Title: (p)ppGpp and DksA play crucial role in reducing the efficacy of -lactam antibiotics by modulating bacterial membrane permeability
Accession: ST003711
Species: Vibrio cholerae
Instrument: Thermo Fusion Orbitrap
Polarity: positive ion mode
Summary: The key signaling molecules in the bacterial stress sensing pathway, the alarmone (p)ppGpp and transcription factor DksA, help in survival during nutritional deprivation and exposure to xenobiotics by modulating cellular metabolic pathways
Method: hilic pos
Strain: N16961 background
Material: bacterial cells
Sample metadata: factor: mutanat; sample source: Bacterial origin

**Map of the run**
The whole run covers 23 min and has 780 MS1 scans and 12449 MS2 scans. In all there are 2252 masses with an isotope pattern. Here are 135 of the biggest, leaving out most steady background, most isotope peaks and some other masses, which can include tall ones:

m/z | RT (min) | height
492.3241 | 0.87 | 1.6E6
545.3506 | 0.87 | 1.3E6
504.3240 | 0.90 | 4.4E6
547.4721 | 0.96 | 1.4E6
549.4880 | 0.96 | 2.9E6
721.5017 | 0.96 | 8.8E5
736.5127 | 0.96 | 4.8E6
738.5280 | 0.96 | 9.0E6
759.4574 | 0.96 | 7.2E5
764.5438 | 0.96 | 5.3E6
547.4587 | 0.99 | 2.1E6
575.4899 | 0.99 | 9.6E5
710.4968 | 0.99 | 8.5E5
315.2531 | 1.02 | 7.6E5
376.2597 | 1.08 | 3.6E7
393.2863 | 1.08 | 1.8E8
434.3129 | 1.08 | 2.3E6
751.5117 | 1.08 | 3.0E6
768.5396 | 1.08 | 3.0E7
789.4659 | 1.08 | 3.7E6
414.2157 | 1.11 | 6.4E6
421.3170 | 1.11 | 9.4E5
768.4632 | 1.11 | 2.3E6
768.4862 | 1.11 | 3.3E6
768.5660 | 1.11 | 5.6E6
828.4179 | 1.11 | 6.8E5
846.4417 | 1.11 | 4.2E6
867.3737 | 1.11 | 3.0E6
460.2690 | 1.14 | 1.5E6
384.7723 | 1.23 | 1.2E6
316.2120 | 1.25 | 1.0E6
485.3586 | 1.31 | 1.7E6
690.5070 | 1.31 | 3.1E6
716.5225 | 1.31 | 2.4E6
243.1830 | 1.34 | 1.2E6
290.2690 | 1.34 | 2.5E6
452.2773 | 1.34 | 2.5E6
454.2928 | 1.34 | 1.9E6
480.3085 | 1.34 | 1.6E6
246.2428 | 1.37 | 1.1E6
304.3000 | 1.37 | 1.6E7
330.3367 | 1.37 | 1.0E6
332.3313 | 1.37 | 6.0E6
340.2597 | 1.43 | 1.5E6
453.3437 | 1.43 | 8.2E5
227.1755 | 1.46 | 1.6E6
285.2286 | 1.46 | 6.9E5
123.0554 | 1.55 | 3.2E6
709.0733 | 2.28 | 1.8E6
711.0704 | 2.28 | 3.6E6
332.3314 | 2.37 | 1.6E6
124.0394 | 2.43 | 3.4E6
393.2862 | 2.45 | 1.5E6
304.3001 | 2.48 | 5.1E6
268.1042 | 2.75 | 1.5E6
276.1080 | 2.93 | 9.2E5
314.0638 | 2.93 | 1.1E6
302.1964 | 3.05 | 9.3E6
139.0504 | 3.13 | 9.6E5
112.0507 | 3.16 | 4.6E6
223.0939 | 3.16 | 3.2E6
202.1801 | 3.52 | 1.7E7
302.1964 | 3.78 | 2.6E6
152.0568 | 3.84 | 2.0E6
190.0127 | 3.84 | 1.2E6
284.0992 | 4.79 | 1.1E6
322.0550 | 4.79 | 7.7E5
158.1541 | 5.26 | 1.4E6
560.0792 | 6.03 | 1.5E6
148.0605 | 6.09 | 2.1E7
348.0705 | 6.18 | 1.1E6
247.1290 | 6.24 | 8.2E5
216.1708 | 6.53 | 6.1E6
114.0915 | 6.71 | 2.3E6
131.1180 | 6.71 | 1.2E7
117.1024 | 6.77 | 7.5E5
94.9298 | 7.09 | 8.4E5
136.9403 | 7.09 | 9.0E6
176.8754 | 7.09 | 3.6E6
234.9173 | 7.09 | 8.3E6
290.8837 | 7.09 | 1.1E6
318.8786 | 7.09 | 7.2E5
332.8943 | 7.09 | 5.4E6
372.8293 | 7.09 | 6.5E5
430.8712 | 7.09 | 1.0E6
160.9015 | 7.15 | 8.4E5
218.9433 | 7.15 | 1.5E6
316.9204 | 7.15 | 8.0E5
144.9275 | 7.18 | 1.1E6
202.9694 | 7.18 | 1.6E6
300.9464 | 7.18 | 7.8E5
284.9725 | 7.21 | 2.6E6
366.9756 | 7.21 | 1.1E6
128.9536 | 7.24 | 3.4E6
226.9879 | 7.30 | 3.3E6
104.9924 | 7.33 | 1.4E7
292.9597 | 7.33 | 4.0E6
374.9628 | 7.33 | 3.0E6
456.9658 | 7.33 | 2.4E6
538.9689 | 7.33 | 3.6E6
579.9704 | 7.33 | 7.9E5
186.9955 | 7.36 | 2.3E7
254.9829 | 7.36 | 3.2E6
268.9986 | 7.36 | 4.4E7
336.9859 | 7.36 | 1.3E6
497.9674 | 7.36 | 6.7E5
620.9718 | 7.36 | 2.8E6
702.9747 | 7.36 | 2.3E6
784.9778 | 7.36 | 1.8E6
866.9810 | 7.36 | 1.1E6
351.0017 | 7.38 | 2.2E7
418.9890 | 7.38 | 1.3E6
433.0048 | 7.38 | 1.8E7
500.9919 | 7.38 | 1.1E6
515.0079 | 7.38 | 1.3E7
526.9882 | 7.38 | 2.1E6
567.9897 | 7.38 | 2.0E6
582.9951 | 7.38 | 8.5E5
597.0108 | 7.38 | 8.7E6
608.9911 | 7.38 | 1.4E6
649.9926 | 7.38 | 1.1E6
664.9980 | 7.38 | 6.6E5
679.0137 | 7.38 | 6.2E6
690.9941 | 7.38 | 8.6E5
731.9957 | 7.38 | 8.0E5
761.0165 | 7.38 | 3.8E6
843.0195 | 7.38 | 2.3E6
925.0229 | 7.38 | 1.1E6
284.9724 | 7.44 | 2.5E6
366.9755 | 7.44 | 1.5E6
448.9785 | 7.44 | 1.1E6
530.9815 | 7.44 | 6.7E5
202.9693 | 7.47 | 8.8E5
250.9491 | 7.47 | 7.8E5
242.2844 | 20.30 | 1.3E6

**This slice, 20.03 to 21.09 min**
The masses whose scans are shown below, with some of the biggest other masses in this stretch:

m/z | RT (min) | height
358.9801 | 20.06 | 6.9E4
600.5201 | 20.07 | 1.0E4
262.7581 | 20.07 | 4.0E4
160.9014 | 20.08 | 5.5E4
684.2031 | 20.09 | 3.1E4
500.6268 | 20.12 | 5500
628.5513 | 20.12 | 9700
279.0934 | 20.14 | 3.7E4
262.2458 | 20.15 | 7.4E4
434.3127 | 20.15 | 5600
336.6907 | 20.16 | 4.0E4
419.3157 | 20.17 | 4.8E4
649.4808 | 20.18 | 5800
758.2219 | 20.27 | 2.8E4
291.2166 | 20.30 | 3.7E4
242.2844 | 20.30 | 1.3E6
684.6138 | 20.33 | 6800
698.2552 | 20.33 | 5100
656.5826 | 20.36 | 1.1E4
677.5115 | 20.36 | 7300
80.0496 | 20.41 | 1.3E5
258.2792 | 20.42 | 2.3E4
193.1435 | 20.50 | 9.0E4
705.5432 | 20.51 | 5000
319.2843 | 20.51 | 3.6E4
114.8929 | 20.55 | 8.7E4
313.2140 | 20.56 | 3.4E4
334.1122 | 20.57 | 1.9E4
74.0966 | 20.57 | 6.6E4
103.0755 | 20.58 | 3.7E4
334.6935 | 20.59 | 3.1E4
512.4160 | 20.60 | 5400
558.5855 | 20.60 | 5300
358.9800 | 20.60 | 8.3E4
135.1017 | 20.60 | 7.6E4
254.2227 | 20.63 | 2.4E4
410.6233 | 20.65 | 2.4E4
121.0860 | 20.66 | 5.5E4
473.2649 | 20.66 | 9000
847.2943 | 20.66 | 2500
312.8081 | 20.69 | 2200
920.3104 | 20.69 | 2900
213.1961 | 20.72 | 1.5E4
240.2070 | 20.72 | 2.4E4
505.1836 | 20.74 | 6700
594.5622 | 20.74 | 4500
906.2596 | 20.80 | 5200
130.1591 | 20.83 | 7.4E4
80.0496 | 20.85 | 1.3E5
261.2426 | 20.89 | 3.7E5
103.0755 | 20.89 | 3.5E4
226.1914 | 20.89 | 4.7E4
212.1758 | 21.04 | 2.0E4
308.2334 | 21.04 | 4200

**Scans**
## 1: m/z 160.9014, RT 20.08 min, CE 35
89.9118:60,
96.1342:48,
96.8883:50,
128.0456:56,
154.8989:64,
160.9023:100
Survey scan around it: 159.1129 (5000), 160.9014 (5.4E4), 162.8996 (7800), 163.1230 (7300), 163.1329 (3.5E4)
Reads as inorganic or metal-containing ion. Confidence 0.65.

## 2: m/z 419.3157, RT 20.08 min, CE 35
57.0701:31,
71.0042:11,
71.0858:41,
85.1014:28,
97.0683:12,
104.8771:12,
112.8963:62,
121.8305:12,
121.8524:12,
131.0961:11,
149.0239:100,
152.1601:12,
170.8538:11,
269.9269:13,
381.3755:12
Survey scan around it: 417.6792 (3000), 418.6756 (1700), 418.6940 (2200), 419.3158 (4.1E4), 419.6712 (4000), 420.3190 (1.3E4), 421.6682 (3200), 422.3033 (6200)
[M+H]+ of C26H42O4; a weak lead is Diisononyl phthalate, CC(C)CCCCCCOC(=O)c1ccccc1C(=O)OCCCCCCC(C)C or something close to it. Confidence 0.54. Class: Benzene and substituted derivatives. This scan alone may not settle the call.

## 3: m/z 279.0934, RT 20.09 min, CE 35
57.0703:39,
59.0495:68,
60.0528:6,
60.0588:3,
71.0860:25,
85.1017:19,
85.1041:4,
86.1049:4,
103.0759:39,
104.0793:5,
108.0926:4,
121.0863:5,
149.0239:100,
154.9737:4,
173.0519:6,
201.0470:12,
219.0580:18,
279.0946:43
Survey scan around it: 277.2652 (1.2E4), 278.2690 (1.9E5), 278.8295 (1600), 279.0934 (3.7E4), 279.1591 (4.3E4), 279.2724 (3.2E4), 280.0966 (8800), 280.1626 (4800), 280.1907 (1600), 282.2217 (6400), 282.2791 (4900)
Tentative composition C18H16OP+. The spectrum may be mixed.

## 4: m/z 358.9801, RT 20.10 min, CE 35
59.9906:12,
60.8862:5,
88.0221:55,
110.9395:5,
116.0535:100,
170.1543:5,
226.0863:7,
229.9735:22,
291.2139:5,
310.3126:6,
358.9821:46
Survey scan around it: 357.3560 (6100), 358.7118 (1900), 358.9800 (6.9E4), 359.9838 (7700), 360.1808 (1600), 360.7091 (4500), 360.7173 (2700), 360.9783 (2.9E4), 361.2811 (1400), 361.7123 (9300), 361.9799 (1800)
Reads as aluminium adduct ion (AlC15H8O7S+). Confidence 0.62.

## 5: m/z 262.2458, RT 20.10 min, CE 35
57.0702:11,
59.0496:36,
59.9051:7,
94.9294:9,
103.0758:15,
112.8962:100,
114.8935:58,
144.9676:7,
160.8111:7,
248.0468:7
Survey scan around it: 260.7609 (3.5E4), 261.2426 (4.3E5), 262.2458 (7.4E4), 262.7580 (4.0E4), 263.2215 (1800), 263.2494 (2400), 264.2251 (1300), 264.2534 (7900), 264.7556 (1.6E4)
The ion is C15H33O3+. The selected precursor is its M+1 isotope peak.

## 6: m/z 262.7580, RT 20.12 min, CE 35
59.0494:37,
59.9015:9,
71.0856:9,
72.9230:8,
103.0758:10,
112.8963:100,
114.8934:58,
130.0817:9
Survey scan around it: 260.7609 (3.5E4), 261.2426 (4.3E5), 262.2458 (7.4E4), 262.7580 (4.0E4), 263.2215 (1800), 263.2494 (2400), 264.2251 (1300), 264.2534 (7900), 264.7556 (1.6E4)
No formula scored well. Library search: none. The spectrum may be mixed.

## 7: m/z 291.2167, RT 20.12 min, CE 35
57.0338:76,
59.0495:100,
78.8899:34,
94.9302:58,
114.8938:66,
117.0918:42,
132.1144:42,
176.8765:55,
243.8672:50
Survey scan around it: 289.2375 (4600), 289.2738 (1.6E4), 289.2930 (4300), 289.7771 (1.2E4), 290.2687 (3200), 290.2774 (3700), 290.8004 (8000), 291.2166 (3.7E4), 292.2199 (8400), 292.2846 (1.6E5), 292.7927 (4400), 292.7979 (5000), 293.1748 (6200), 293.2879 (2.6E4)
Tentative composition C15H31O5+. This scan alone may not settle the call. Much of the strong signal is not assigned to this ion.

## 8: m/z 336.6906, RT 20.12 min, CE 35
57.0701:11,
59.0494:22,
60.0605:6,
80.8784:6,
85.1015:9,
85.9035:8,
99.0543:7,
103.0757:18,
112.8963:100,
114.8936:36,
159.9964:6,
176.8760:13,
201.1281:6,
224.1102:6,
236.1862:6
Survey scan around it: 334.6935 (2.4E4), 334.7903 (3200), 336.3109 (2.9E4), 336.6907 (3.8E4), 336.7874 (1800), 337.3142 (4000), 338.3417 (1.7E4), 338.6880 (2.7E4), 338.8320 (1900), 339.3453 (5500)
Reads as inorganic or metal-containing ion. Confidence 0.80.

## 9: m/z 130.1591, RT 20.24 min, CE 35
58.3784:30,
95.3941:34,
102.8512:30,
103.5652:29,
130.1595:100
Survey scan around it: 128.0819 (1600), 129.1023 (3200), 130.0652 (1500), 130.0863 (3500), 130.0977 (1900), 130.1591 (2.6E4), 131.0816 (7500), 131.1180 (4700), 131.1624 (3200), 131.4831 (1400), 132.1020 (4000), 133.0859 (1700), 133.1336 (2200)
The ion is C8H20N+. This scan alone may not settle the call.

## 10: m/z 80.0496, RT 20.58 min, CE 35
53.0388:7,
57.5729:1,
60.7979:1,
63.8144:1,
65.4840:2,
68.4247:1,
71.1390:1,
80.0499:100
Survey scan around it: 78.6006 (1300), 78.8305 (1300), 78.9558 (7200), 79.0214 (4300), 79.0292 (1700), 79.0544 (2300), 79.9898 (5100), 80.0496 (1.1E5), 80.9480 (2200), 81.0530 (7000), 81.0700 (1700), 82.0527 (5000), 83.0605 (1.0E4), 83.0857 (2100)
Precursor loses HCN to 53.0388. The ion is C5H6N+. This scan alone may not settle the call.

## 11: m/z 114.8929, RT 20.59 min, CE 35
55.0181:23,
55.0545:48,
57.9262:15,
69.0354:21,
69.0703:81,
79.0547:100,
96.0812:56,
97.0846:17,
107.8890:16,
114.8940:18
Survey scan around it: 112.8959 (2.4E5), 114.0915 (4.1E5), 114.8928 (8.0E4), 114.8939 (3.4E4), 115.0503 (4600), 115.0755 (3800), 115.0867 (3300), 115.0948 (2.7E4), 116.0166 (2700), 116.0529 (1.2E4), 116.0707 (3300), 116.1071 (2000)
No formula scored well. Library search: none.

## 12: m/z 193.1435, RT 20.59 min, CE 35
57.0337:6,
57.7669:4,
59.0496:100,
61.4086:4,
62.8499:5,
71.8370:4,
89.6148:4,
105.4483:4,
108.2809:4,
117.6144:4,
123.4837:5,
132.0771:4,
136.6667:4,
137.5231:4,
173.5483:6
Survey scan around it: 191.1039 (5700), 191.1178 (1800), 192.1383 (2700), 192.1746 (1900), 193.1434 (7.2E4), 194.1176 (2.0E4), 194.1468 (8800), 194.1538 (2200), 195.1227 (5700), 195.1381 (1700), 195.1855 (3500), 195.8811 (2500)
The ion is C9H21O4+. Confidence 0.98.

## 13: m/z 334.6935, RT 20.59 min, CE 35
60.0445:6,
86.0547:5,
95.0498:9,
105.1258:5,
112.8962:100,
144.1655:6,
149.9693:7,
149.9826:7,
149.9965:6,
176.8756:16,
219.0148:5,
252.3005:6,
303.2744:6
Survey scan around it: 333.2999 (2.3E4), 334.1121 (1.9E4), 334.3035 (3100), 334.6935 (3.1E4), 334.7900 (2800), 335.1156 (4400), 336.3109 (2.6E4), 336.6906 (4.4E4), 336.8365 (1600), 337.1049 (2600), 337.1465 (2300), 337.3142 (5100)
Reads as inorganic or metal-containing ion. This scan alone may not settle the call. Confidence 0.78.

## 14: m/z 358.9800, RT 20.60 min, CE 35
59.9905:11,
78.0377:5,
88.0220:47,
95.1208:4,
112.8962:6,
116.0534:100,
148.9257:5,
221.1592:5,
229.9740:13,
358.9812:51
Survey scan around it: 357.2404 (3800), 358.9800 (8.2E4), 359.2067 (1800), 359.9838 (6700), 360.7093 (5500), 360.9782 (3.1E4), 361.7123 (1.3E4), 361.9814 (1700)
Reads as aluminium adduct ion (AlC15H8O7S+). Confidence 0.62.

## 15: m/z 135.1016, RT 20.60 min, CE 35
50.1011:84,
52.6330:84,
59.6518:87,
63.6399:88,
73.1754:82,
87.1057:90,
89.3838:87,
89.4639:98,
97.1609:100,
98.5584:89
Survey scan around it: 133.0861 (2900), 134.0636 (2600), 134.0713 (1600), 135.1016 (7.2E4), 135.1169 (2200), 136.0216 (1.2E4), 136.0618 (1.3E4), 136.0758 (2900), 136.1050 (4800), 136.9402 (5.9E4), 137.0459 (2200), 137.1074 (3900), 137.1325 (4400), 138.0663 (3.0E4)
The ion is C6H15O3+. This scan alone may not settle the call. Much of the strong signal is not assigned to this ion.

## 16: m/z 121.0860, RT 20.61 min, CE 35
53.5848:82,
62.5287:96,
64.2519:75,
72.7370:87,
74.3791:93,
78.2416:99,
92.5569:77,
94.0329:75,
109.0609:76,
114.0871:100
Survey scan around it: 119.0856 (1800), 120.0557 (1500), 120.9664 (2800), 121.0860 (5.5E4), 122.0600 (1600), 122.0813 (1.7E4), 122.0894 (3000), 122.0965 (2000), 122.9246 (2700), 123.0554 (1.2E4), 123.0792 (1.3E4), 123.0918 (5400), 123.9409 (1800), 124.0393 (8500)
Ion C5H13O3+, likely [M+H]+ of C5H12O3; structure open. Much of the strong signal is not assigned to this ion.

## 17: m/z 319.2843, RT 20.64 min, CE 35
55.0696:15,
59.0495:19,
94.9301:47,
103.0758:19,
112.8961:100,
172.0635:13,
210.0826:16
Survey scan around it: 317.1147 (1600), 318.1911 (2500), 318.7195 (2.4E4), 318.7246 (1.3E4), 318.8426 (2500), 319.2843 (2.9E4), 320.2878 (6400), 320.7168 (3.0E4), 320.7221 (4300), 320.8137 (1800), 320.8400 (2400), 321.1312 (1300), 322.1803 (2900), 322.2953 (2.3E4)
Tentative composition C18H39O4+. Another ion of the same compound would help confirm this. Much of the strong signal is not assigned to this ion. The spectrum may be mixed.

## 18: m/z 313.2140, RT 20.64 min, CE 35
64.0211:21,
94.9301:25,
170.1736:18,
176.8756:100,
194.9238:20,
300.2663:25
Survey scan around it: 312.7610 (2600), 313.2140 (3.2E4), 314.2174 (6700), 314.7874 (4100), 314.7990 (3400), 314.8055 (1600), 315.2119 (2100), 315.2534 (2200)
The ion is C16H34KO3+. Another ion of the same compound would help confirm this. Much of the strong signal is not assigned to this ion.

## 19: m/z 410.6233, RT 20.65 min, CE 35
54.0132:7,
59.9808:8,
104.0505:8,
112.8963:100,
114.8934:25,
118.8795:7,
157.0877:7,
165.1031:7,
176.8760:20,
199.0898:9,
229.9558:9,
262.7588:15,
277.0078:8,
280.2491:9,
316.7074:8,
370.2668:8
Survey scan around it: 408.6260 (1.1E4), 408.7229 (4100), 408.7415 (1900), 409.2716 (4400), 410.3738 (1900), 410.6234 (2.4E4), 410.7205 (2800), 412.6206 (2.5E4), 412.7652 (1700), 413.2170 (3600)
Reads as inorganic or metal-containing ion. This scan alone may not settle the call. Confidence 0.78.

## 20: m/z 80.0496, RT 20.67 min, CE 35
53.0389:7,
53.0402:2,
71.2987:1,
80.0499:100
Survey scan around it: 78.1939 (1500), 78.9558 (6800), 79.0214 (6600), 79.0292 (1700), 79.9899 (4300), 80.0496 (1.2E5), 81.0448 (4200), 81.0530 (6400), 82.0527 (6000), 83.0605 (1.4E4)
Precursor loses HCN to 53.0389. The ion is C5H6N+. This scan alone may not settle the call. Confidence 0.98.

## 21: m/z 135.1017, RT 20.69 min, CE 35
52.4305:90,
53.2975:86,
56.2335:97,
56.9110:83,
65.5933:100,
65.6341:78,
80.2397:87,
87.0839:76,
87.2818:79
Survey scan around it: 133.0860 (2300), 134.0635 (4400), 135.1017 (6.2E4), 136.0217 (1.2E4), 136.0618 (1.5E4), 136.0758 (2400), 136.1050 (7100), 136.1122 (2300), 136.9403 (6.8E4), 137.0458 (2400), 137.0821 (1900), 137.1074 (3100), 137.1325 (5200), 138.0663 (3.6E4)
The ion is C6H15O3+. This scan alone may not settle the call. Much of the strong signal is not assigned to this ion.

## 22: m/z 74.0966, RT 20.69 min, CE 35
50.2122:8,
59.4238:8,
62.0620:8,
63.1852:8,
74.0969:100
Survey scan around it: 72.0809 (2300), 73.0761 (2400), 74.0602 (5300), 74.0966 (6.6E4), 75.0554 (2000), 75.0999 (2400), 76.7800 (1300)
The ion is C4H12N+. This scan alone may not settle the call.

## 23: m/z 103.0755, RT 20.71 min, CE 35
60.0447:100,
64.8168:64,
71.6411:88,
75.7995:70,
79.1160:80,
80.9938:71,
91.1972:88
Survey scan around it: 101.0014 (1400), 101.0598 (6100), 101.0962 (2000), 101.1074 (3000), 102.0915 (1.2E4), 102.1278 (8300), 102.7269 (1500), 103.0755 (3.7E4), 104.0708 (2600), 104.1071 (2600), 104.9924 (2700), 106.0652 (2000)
Tentative composition C5H11O2+. Much of the strong signal is not assigned to this ion.

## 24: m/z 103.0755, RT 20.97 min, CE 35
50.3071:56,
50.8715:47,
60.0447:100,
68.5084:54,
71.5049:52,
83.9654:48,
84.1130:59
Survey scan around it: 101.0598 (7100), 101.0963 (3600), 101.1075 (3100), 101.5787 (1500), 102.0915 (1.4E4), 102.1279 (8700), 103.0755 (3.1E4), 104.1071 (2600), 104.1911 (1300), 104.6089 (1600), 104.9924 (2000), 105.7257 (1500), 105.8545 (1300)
Ion C5H11O2+, likely [M+H]+ of C5H10O2; structure open. Much of the strong signal is not assigned to this ion.

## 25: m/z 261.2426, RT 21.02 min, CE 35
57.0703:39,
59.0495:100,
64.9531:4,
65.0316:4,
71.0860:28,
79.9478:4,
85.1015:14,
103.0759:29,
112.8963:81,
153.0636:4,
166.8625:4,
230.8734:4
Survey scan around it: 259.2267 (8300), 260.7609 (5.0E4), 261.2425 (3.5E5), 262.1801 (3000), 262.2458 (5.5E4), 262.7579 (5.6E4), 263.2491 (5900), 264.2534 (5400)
Fragment formulas: 103.0759 C5H11O2+, 59.0495 C3H7O+, 57.0703 C4H9+. Ion C15H33O3+, likely [M+H]+ of C15H32O3; structure open. Confidence 0.96. Class: Organooxygen compounds.
Ranked candidates for C15H32O3 [M+H]+:
1-[2-(2-methoxyethoxy)ethoxy]decane, CCCCCCCCCCOCCOCCOC: 0.45
something else: 0.55

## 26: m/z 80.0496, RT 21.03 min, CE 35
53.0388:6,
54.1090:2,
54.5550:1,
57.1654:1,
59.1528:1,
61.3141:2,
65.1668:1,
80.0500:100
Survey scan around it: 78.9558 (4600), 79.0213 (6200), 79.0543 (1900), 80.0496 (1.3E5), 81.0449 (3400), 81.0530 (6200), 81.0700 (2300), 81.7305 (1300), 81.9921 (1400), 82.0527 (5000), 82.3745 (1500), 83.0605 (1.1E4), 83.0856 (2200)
Precursor loses HCN to 53.0388. The ion is C5H6N+. This scan alone may not settle the call.

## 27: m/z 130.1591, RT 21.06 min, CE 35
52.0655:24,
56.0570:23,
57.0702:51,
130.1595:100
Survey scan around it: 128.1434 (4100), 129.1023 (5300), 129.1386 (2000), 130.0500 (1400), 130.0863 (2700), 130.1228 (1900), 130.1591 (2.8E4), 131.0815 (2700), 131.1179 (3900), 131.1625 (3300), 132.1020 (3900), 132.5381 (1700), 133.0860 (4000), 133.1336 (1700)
The ion is C8H20N+. Confidence 1.00. Class: Organonitrogen compounds.

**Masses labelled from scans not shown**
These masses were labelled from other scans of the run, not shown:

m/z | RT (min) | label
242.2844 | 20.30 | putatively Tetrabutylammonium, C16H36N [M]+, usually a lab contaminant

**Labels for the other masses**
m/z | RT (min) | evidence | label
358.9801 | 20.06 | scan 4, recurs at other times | probably an aluminium adduct ion (perhaps background, or a peak's tail)
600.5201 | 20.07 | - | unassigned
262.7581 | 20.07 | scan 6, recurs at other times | unassigned (perhaps background, or a peak's tail)
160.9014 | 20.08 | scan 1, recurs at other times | probably an inorganic or metal-containing ion (perhaps background, or a peak's tail)
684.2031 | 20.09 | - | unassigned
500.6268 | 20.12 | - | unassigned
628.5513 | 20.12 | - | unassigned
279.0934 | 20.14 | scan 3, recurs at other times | tentatively C18H16OP+ (the spectrum may be mixed) (perhaps background, or a peak's tail)
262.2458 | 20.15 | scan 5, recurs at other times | perhaps an isotope peak of C15H33O3+ (perhaps background, or a peak's tail)
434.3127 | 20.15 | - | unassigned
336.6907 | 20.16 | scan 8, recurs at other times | probably an inorganic or metal-containing ion (perhaps background, or a peak's tail)
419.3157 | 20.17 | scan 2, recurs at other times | tentatively Diisononyl phthalate or an isomer, C26H42O4 [M+H]+, usually a lab contaminant (perhaps background, or a peak's tail)
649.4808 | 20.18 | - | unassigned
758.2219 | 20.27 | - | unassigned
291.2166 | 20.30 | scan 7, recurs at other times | tentatively C15H31O5+ (the spectrum may be mixed) (perhaps background, or a peak's tail)
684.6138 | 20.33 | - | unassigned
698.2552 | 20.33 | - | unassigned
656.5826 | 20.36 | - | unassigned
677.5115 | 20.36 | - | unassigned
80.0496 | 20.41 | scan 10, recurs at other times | probably C5H6N+ (perhaps background, or a peak's tail)
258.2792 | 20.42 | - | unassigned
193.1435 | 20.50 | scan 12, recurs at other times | C9H21O4+ (perhaps background, or a peak's tail)
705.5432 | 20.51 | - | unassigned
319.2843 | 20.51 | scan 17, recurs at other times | tentatively C18H39O4+ (the spectrum may be mixed) (perhaps background, or a peak's tail)
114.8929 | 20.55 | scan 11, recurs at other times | unassigned (perhaps background, or a peak's tail)
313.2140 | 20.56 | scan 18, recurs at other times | probably C16H34KO3+ (the spectrum may be mixed) (perhaps background, or a peak's tail)
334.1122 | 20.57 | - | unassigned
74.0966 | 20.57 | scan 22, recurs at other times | probably C4H12N+ (perhaps background, or a peak's tail)
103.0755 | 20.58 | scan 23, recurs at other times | tentatively C5H11O2+ (the spectrum may be mixed) (perhaps background, or a peak's tail)
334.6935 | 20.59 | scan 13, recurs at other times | probably an inorganic or metal-containing ion (perhaps background, or a peak's tail)
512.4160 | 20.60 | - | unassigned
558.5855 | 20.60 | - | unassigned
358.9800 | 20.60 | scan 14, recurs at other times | probably an aluminium adduct ion (perhaps background, or a peak's tail)
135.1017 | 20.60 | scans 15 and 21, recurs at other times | probably C6H15O3+ (the spectrum may be mixed) (perhaps background, or a peak's tail)
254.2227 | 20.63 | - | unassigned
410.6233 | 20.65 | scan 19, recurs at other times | probably an inorganic or metal-containing ion (perhaps background, or a peak's tail)
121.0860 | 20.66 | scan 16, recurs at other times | probably C5H12O3 [M+H]+ (the spectrum may be mixed) (perhaps background, or a peak's tail)
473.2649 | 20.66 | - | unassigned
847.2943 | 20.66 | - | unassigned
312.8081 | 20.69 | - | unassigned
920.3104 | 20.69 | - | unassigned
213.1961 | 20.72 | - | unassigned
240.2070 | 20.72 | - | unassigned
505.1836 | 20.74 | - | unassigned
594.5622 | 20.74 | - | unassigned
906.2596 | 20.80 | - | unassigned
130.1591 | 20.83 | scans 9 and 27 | probably C8H20N+
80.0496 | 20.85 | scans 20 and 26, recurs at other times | probably C5H6N+ (perhaps background, or a peak's tail)
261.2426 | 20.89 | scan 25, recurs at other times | probably C15H32O3 [M+H]+ (perhaps background, or a peak's tail)
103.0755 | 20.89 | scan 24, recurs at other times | probably C5H10O2 [M+H]+ (the spectrum may be mixed) (perhaps background, or a peak's tail)
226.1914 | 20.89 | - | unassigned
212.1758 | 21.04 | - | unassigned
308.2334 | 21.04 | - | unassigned